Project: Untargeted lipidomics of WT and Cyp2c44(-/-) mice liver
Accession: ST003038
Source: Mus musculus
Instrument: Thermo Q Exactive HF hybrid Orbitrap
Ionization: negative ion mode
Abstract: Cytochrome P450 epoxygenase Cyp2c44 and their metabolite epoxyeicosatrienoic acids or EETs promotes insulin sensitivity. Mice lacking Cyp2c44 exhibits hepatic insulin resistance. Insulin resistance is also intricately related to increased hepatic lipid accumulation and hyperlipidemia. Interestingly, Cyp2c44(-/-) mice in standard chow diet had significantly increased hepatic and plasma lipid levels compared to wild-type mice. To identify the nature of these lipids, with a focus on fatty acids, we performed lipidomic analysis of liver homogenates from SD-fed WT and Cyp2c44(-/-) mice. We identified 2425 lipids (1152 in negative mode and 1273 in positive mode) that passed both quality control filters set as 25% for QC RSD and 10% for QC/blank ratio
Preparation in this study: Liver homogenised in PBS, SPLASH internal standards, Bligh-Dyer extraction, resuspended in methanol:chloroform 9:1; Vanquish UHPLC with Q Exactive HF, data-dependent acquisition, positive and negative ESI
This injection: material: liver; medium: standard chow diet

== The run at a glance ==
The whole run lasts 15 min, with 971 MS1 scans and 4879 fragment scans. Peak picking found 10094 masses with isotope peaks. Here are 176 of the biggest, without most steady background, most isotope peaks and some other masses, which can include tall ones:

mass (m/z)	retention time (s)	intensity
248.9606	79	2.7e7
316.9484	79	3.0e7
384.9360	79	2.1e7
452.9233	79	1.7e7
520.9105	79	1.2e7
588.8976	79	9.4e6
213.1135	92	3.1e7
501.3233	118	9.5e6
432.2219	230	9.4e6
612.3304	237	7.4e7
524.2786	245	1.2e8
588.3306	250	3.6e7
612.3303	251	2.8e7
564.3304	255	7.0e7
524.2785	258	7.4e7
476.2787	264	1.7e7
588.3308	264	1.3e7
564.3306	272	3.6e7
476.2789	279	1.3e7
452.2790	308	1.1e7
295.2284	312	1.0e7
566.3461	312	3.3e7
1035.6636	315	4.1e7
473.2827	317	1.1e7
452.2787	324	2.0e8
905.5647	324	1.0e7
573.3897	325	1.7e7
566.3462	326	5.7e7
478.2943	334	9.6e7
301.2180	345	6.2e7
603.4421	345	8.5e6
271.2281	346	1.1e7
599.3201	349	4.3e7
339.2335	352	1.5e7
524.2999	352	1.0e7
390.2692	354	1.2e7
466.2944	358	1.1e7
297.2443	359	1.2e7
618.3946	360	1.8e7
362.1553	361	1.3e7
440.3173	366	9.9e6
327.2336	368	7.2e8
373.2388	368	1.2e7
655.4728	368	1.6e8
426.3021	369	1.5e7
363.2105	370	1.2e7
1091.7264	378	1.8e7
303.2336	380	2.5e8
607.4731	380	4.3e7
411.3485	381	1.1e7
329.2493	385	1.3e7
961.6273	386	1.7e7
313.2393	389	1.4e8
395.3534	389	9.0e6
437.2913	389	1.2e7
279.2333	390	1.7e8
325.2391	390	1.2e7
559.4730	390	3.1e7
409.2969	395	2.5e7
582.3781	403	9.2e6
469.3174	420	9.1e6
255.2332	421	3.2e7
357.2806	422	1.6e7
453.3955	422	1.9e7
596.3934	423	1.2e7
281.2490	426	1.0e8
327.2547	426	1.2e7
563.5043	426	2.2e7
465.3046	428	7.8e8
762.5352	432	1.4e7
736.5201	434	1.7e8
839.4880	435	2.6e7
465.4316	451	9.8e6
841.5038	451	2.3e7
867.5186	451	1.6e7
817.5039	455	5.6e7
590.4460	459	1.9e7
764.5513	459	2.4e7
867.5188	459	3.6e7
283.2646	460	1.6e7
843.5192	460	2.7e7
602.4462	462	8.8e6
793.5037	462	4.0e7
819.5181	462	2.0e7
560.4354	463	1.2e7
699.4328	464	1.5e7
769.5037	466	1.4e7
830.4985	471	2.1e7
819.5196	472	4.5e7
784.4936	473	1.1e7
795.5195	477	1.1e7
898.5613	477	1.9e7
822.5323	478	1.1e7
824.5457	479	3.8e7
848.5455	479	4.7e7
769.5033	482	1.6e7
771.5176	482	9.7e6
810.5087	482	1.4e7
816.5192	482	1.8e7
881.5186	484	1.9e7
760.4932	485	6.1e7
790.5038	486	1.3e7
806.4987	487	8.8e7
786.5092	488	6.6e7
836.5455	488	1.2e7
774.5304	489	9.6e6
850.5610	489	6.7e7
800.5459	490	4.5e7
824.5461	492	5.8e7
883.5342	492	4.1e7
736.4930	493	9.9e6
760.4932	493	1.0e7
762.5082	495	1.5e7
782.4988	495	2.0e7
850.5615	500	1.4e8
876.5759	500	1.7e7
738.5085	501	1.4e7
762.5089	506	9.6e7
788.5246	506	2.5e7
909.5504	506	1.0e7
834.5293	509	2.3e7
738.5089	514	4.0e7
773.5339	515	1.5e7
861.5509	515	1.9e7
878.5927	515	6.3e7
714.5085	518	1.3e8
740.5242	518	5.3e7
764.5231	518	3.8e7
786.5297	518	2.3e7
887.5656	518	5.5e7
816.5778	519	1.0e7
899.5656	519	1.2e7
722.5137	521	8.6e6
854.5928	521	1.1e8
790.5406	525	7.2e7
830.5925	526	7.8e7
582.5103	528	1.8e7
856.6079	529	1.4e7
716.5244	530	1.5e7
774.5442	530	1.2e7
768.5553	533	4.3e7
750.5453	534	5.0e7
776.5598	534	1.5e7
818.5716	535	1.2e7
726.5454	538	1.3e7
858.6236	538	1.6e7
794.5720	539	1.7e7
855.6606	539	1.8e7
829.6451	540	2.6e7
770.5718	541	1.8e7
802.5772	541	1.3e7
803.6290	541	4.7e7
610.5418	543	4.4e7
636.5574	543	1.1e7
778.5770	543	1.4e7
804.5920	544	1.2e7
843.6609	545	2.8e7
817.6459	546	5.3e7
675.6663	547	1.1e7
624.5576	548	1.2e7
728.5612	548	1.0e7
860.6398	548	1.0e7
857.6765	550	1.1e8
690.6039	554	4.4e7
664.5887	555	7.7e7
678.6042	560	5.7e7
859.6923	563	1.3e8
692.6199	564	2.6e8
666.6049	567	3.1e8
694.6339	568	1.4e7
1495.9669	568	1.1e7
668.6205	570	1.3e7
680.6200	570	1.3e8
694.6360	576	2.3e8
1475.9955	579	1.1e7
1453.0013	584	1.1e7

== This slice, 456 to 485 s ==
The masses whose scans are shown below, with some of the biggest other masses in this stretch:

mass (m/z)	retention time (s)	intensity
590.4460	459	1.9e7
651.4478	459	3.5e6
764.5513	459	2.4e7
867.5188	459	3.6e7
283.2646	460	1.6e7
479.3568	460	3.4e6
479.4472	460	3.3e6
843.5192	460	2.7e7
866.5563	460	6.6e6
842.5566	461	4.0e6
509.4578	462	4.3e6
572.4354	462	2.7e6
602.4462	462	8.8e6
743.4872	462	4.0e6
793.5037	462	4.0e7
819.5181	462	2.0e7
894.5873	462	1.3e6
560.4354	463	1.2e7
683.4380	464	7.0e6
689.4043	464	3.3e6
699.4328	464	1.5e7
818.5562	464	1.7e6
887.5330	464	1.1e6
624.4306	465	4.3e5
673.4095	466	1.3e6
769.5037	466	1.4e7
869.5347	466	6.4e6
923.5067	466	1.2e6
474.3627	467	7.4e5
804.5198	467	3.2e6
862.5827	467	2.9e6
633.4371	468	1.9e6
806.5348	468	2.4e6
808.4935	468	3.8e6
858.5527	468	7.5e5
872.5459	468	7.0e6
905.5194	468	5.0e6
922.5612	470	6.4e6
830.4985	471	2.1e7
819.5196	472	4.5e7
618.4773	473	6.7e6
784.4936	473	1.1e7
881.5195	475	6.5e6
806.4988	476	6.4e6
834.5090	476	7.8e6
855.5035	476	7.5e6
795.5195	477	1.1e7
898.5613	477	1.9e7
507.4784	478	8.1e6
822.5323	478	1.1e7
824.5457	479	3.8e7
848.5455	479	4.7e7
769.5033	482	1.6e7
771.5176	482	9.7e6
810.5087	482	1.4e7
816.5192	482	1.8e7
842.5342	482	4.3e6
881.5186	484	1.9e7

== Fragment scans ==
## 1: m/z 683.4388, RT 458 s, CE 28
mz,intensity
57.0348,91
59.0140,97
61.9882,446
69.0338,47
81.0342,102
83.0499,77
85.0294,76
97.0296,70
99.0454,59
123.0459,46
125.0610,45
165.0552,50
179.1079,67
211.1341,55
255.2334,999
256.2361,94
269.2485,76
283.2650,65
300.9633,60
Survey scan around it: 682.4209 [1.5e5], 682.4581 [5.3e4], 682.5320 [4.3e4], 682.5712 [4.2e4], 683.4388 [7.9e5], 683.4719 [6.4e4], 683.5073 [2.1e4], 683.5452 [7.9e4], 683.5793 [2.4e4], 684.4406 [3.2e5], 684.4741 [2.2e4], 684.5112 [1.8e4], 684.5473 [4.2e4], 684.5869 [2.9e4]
Best ion formula, uncertain: C37H63O11-. Another ion of the same compound would help confirm this. (p = 0.67).
Peaks: 57.0348: C3H5O- | 59.0140: C2H3O2- | 69.0338: C4H5O- | 81.0342: C5H5O- | 83.0499: C5H7O- | 85.0294: C4H5O2- | 97.0296: C5H5O2- | 99.0454: C5H7O2- | 123.0459: C7H7O2- | 125.0610: C7H9O2- | 165.0552: C9H9O3- | 179.1079: C11H15O2- | 211.1341: C12H19O3- | 255.2334: C16H31O2- | 269.2485: C17H33O2- | 283.2650: C18H35O2-

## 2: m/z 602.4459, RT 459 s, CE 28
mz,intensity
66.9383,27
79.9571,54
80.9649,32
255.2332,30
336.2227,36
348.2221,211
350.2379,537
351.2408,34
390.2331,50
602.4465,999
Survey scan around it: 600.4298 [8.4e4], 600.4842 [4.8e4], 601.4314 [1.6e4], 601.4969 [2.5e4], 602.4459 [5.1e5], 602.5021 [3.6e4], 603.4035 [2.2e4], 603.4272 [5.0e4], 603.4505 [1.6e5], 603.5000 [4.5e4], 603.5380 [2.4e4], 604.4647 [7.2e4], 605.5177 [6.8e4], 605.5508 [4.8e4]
Best ion formula, uncertain: C33H64NO6S-. (p = 0.51).
Ranked candidates for C33H65NO6S [M-H]-: CCCCCCC=CCCCCCCC(O)C(=O)N(CC(O)CCCCCCCCCCCCCC)CS(=O)(=O)O 9% | CCCCCCCCC=CCCCCC(O)C(=O)NC(CS(=O)(=O)O)C(O)CCCCCCCCCCCCCC 3% | none of these 88%
Peaks: 80.9649: HO3S- | 255.2332: C16H31O2- | 336.2227: C16H34NO4S- | 348.2221: C17H34NO4S- | 350.2379: C17H36NO4S- | 390.2331: C19H36NO5S- | 602.4465: precursor

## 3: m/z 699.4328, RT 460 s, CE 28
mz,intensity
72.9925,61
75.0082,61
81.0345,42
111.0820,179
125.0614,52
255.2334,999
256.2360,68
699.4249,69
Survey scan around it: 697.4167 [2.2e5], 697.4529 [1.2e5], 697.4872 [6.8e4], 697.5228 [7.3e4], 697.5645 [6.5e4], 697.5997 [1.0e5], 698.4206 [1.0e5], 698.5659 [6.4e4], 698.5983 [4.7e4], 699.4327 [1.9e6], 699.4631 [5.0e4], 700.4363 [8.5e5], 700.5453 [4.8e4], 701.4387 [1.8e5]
Best ion formula, uncertain: C37H63O12-. (p = 0.51).
Peaks: 72.9925: C2HO3- | 75.0082: C2H3O3- | 81.0345: C5H5O- | 111.0820: C7H11O- | 125.0614: C7H9O2- | 255.2334: C16H31O2-

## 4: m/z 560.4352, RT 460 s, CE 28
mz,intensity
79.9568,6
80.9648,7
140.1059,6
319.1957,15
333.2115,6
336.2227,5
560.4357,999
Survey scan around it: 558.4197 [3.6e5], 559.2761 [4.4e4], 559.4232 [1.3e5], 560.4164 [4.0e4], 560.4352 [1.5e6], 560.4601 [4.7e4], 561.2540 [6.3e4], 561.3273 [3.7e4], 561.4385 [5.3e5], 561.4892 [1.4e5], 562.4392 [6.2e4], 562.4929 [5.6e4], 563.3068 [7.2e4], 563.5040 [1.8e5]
Likely formula C31H63NO5S ([M-H]-, ion C31H62NO5S-). (p = 0.97).
Peaks: 80.9648: HO3S- | 319.1957: C16H31O4S- | 333.2115: C17H33O4S- | 336.2227: C16H34NO4S- | 560.4357: precursor

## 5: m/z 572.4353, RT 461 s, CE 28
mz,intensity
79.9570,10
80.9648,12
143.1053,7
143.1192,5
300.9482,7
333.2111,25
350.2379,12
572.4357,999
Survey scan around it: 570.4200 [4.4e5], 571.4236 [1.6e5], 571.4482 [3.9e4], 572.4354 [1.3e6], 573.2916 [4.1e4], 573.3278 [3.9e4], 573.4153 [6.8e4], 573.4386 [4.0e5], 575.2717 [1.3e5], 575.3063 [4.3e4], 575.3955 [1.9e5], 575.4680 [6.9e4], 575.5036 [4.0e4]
[M-H]- of C32H63NO5S; a weak lead is CCCCCC=CCCCCCCCC(=O)NC(CS(=O)(=O)O)C(O)CCCCCCCCCCCCCC or something close to it. (p = 0.50).
Peaks: 80.9648: HO3S- | 333.2111: C17H33O4S- | 350.2379: C17H36NO4S- | 572.4357: precursor

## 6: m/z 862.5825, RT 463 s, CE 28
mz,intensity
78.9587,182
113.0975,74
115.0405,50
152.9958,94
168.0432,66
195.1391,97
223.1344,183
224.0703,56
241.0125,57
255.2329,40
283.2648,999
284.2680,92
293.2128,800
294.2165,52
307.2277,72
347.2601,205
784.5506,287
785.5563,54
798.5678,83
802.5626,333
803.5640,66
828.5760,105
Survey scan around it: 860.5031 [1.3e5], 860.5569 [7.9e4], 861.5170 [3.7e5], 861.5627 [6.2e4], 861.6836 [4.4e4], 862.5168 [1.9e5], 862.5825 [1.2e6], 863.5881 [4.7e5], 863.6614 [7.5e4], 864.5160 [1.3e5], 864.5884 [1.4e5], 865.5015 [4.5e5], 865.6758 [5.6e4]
Likely formula C44H84NO10P ([M+HCOO]-, ion C45H85NO12P-). (p = 0.98).
Peaks: 78.9587: O3P- | 113.0975: C7H13O- | 115.0405: C5H7O3- | 152.9958: C3H6O5P- | 168.0432: C4H11NO4P- | 195.1391: C12H19O2- | 223.1344: C13H19O3- | 224.0703: C7H15NO5P- | 241.0125: C6H10O8P- | 255.2329: C16H31O2- | 283.2648: C18H35O2- | 293.2128: C18H29O3- | 307.2277: C19H31O3- | 347.2601: C22H35O3- | 784.5506: C43H79NO9P- | 798.5678: C44H81NO9P- | 802.5626: C43H81NO10P-

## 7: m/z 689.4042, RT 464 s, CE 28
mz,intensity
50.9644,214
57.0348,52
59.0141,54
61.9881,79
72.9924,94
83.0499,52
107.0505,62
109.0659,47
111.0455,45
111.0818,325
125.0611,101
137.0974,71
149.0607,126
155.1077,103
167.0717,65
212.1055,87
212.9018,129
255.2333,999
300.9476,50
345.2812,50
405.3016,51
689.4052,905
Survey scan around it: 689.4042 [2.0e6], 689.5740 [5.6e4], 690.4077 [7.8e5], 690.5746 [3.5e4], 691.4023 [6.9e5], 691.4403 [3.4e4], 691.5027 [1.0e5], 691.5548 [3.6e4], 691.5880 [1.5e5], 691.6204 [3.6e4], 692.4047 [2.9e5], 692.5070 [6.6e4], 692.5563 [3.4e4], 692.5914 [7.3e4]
Fragments with one fitting formula: 155.1077 C9H15O2-, 137.0974 C9H13O-, 125.0611 C7H9O2-, 111.0818 C7H11O-, 107.0505 C7H7O-, 59.0141 C2H3O2-, 57.0348 C3H5O-. Formula candidates: C36H62ClO10- 0.17; C37H57N2O10- 0.09.

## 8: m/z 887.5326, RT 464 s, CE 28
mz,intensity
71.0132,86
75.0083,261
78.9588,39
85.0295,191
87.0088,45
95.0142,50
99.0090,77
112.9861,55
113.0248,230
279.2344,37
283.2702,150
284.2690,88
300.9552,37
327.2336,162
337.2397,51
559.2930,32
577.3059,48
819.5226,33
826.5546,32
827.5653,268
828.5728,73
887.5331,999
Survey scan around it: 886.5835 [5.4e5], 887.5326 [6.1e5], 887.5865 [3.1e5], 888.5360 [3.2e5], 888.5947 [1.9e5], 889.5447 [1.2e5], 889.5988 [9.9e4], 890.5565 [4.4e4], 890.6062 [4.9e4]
Fragments with one fitting formula: 113.0248 C5H5O3-, 99.0090 C4H3O3-, 95.0142 C5H3O2-, 87.0088 C3H3O3-, 85.0295 C4H5O2-, 75.0083 C2H3O3-.

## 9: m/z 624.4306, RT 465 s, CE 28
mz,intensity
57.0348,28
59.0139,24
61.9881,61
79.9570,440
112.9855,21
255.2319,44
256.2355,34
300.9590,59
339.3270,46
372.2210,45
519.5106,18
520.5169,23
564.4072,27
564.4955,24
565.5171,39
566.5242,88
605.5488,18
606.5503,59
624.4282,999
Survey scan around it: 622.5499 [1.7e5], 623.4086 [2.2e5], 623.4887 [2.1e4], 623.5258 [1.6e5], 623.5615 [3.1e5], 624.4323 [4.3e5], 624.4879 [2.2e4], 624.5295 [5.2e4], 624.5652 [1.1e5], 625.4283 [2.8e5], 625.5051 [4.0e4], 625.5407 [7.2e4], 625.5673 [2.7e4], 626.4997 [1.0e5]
Fragments with one fitting formula: 59.0139 C2H3O2-, 57.0348 C3H5O-.

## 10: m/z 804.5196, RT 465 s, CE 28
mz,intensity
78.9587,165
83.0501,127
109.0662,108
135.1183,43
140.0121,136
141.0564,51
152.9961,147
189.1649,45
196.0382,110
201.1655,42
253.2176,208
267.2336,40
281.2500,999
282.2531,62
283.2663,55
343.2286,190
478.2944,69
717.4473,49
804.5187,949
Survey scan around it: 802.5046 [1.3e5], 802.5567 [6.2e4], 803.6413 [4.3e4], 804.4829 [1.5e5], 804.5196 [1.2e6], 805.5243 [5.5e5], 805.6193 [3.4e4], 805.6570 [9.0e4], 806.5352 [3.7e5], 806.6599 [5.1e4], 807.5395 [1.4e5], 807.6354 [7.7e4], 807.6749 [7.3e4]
Probably PE 40:7;O, C45H76NO9P, as [M-H]-. (p = 0.86).
Peaks: 78.9587: O3P- | 83.0501: C5H7O- | 109.0662: C7H9O- | 135.1183: C10H15- | 140.0121: C2H7NO4P- | 141.0564: C7H9O3- | 152.9961: C3H6O5P- | 189.1649: C14H21- | 196.0382: C5H11NO5P- | 201.1655: C15H21- | 253.2176: C16H29O2- | 267.2336: C17H31O2- | 281.2500: C18H33O2- | 343.2286: C22H31O3- | 478.2944: C23H45NO7P- | 804.5187: precursor

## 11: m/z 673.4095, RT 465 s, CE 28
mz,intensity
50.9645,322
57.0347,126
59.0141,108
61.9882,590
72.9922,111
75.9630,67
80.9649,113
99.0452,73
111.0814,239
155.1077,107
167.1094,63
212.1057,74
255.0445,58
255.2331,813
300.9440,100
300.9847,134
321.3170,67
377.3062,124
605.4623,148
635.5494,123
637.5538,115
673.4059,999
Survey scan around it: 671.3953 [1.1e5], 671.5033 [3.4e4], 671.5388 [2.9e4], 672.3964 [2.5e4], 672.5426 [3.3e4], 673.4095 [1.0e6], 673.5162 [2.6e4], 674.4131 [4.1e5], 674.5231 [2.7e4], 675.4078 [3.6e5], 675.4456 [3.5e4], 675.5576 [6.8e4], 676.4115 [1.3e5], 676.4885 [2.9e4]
Fragments with one fitting formula: 155.1077 C9H15O2-, 111.0814 C7H11O-, 99.0452 C5H7O2-, 59.0141 C2H3O2-, 57.0347 C3H5O-.

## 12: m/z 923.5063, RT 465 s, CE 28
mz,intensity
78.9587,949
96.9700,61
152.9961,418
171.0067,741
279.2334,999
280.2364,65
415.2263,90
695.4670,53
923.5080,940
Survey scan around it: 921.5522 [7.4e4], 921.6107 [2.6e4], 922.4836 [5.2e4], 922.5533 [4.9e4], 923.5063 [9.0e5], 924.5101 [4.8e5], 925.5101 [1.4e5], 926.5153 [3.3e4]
Likely formula C45H82O15P2 ([M-H]-, ion C45H81O15P2-). (p = 0.87).
Ranked candidates for C45H82O15P2 [M-H]-: CCCCCC=CCC=CCCCCCCCC(=O)OCC(COP(=O)(O)OCC(O)COP(=O)(O)OCC(O)CO)OC(=O)CCCCCCCC=CCC=CCCCCC (in silico) 20% | CCCCCC=CCC=CCCCCCCCC(=O)OCC(O)COP(=O)(O)OCC(O)COP(=O)(O)OCC(O)COC(=O)CCCCCCCC=CCC=CCCCCC 9% | none of these 71%
Peaks: 78.9587: O3P- | 96.9700: H2O4P- | 152.9961: C3H6O5P- | 171.0067: C3H8O6P- | 279.2334: C18H31O2- | 415.2263: C21H36O6P- | 923.5080: precursor

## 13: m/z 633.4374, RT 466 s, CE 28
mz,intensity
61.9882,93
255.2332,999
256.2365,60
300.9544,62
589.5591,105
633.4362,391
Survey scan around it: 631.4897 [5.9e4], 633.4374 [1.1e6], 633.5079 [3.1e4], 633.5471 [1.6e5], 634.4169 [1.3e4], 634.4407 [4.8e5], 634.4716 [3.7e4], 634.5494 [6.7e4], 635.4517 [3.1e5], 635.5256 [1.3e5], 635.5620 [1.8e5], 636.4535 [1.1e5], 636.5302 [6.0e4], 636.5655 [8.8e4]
Best ion formula, uncertain: C37H61O8-. (p = 0.83).
Peaks: 255.2332: C16H31O2- | 633.4362: precursor

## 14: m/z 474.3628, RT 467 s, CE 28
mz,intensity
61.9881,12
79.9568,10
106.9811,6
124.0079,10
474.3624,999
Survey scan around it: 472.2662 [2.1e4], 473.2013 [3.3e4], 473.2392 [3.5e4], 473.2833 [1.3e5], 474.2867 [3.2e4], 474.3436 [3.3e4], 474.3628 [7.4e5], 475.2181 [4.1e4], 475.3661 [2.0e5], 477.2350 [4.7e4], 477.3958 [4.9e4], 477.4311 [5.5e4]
Best ion formula, uncertain: C26H52NO4S-. (p = 0.86).
Peaks: 106.9811: C2H3O3S- | 124.0079: C2H6NO3S- | 474.3624: precursor

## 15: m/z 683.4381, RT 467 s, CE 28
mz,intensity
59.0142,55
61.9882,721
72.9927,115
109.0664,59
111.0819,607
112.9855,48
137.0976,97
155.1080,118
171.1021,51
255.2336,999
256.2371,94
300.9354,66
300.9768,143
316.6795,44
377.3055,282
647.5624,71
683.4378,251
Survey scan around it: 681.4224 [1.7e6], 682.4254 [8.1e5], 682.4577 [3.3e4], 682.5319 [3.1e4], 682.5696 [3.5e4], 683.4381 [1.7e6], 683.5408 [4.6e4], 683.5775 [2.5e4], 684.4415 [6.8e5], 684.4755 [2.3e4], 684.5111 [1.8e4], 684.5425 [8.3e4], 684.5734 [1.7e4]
Best ion formula, uncertain: C37H63O11-. (p = 0.60).
Peaks: 59.0142: C2H3O2- | 72.9927: C2HO3- | 109.0664: C7H9O- | 111.0819: C7H11O- | 137.0976: C9H13O- | 155.1080: C9H15O2- | 171.1021: C9H15O3- | 255.2336: C16H31O2- | 377.3055: C24H41O3- | 683.4378: precursor

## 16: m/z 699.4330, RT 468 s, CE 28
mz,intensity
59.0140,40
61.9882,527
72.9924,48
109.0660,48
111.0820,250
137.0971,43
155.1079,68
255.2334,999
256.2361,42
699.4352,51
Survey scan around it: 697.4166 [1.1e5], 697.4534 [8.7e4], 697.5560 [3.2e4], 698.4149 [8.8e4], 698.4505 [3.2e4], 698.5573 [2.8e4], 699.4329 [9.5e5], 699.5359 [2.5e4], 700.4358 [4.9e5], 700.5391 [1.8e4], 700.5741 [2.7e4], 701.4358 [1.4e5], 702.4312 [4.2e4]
Fragments with one fitting formula: 155.1079 C9H15O2-, 111.0820 C7H11O-.

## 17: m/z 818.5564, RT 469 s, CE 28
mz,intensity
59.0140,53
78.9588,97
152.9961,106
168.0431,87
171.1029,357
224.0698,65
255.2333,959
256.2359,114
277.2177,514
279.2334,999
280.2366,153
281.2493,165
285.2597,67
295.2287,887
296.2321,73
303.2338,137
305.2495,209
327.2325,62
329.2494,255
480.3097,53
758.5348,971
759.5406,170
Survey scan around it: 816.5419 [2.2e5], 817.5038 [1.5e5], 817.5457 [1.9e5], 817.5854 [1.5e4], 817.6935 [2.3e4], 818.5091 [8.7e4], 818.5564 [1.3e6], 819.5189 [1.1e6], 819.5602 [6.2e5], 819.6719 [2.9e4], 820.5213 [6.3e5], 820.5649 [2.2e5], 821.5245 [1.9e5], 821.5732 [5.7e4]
Likely formula C42H80NO9P ([M+HCOO]-, ion C43H81NO11P-). (p = 0.97).
Peaks: 59.0140: C2H3O2- | 78.9588: O3P- | 152.9961: C3H6O5P- | 168.0431: C4H11NO4P- | 171.1029: C9H15O3- | 224.0698: C7H15NO5P- | 255.2333: C16H31O2- | 277.2177: C18H29O2- | 279.2334: C18H31O2- | 281.2493: C18H33O2- | 285.2597: C21H33- | 295.2287: C18H31O3- | 303.2338: C20H31O2- | 305.2495: C20H33O2- | 327.2325: C22H31O2- | 329.2494: C22H33O2- | 480.3097: C23H47NO7P- | 758.5348: C41H77NO9P-

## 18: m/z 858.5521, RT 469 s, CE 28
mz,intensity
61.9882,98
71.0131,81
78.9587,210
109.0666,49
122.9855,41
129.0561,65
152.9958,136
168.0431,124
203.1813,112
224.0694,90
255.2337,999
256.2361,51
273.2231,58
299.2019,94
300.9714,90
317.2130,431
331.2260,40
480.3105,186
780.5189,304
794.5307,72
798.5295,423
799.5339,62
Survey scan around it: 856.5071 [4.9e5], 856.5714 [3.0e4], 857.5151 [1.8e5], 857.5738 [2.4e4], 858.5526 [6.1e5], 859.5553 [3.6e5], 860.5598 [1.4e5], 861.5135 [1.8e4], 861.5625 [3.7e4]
Probably PC 36:4;O2, C44H80NO10P, as [M+HCOO]-. (p = 0.78).
Peaks: 71.0131: C3H3O2- | 78.9587: O3P- | 109.0666: C7H9O- | 122.9855: C2H4O4P- | 129.0561: C6H9O3- | 152.9958: C3H6O5P- | 168.0431: C4H11NO4P- | 203.1813: C15H23- | 224.0694: C7H15NO5P- | 255.2337: C16H31O2- | 273.2231: C19H29O- | 299.2019: C20H27O2- | 317.2130: C20H29O3- | 480.3105: C23H47NO7P- | 780.5189: C43H75NO9P- | 798.5295: C43H77NO10P-

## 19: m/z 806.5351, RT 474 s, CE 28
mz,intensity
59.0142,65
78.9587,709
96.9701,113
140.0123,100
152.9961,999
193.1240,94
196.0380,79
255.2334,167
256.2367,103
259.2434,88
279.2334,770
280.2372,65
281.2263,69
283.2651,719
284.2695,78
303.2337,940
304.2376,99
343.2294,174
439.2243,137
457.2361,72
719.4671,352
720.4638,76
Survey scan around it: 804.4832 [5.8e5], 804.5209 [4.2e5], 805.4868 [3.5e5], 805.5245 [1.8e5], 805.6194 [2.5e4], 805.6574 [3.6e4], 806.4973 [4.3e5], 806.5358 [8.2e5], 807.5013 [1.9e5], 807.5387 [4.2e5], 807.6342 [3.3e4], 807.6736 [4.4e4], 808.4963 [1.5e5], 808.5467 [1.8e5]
Probably PE 40:6;O, C45H78NO9P, as [M-H]-. (p = 0.83).
Peaks: 59.0142: C2H3O2- | 78.9587: O3P- | 96.9701: H2O4P- | 140.0123: C2H7NO4P- | 152.9961: C3H6O5P- | 193.1240: C12H17O2- | 196.0380: C5H11NO5P- | 255.2334: C16H31O2- | 259.2434: C19H31- | 279.2334: C18H31O2- | 281.2263: C14H34O3P- | 283.2651: C18H35O2- | 303.2337: C20H31O2- | 343.2294: C22H31O3- | 457.2361: C23H38O7P- | 719.4671: C41H68O8P- | 720.4638: C40H67NO8P-

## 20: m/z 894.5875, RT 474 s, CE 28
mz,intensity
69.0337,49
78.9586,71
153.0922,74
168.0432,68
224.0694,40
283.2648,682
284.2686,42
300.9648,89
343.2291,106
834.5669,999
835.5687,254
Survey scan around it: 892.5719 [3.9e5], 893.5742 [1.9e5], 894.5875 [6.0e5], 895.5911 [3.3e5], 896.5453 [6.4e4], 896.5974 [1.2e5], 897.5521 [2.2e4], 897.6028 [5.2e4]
Probably PC 40:6;O, C48H84NO9P, as [M+HCOO]-. (p = 0.90).
Peaks: 69.0337: C4H5O- | 78.9586: O3P- | 153.0922: C9H13O2- | 168.0432: C4H11NO4P- | 224.0694: C7H15NO5P- | 283.2648: C18H35O2- | 343.2291: C22H31O3- | 834.5669: C47H81NO9P-

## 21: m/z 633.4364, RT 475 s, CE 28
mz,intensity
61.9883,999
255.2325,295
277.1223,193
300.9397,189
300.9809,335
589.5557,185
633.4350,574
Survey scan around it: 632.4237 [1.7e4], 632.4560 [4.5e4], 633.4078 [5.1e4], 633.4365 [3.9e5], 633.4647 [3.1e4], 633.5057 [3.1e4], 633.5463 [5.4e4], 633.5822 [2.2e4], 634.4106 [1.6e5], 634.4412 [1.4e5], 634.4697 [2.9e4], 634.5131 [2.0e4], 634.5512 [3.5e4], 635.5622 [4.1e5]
Best ion formula, uncertain: C37H61O8-. Another ion of the same compound would help confirm this.

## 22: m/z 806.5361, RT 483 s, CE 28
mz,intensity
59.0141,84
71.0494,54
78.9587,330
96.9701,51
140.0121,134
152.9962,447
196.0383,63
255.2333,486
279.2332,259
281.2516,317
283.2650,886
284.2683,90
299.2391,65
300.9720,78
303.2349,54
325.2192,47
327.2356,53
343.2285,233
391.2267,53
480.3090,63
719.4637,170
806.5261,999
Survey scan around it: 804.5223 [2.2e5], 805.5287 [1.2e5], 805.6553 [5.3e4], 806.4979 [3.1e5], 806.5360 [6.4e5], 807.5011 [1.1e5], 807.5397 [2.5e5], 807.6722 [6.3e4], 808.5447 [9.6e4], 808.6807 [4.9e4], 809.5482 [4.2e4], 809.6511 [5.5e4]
Probably PE 40:6;O, C45H78NO9P, as [M-H]-. (p = 0.85).
Peaks: 59.0141: C2H3O2- | 71.0494: C4H7O- | 78.9587: O3P- | 96.9701: H2O4P- | 140.0121: C2H7NO4P- | 152.9962: C3H6O5P- | 196.0383: C5H11NO5P- | 255.2333: C16H31O2- | 279.2332: C18H31O2- | 283.2650: C18H35O2- | 299.2391: C21H31O- | 343.2285: C22H31O3- | 391.2267: C19H36O6P- | 480.3090: C23H47NO7P- | 806.5261: precursor

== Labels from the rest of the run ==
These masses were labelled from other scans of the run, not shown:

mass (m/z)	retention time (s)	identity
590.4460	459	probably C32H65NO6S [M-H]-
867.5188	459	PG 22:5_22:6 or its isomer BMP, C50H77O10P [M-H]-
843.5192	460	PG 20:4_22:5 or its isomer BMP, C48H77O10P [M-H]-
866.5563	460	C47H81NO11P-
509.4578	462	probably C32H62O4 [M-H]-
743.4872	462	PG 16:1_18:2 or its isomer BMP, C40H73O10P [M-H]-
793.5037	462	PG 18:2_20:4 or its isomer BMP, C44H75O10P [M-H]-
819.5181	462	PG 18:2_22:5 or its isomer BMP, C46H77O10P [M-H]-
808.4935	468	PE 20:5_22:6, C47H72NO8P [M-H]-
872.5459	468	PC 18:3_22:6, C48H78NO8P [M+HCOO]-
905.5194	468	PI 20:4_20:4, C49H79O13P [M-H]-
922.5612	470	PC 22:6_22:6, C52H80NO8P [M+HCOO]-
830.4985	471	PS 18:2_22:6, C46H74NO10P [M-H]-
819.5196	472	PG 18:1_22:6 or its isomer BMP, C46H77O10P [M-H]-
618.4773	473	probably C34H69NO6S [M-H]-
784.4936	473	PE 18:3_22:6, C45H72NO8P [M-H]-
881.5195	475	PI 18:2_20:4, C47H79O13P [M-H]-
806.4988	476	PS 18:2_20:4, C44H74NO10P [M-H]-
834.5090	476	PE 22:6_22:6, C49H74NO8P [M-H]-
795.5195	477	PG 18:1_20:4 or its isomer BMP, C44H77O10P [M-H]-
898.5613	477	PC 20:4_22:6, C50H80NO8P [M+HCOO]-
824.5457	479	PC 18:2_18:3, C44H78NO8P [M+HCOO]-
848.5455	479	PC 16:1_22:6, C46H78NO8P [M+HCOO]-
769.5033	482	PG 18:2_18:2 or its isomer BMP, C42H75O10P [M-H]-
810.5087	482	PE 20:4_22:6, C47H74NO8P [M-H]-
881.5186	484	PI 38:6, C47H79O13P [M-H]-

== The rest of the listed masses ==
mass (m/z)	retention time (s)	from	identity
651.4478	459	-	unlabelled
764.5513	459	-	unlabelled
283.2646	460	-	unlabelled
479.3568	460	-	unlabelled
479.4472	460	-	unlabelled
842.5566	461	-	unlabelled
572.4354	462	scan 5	tentatively CCCCCC=CCCCCCCCC(=O)NC(CS(=O)(=O)O)C(O)CCCCCCCCCCCCCC or an isomer, C32H63NO5S [M-H]-
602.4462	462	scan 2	tentatively C33H64NO6S-
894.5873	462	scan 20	likely PC 40:6;O, C48H84NO9P [M+HCOO]-
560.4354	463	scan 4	probably C31H63NO5S [M-H]-
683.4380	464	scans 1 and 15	tentatively C37H63O11-
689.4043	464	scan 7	unlabelled
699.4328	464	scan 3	tentatively C37H63O12-
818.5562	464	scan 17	probably C42H80NO9P [M+HCOO]-
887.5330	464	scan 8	unlabelled
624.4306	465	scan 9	unlabelled
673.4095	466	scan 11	unlabelled
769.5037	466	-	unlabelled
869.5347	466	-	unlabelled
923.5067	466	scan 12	probably C45H82O15P2 [M-H]-
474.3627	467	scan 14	tentatively C26H52NO4S-
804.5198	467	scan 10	likely PE 40:7;O, C45H76NO9P [M-H]-
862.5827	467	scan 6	probably C44H84NO10P [M+HCOO]-
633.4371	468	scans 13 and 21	tentatively C37H61O8-
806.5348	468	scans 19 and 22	likely PE 40:6;O, C45H78NO9P [M-H]-
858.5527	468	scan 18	likely PC 36:4;O2, C44H80NO10P [M+HCOO]-
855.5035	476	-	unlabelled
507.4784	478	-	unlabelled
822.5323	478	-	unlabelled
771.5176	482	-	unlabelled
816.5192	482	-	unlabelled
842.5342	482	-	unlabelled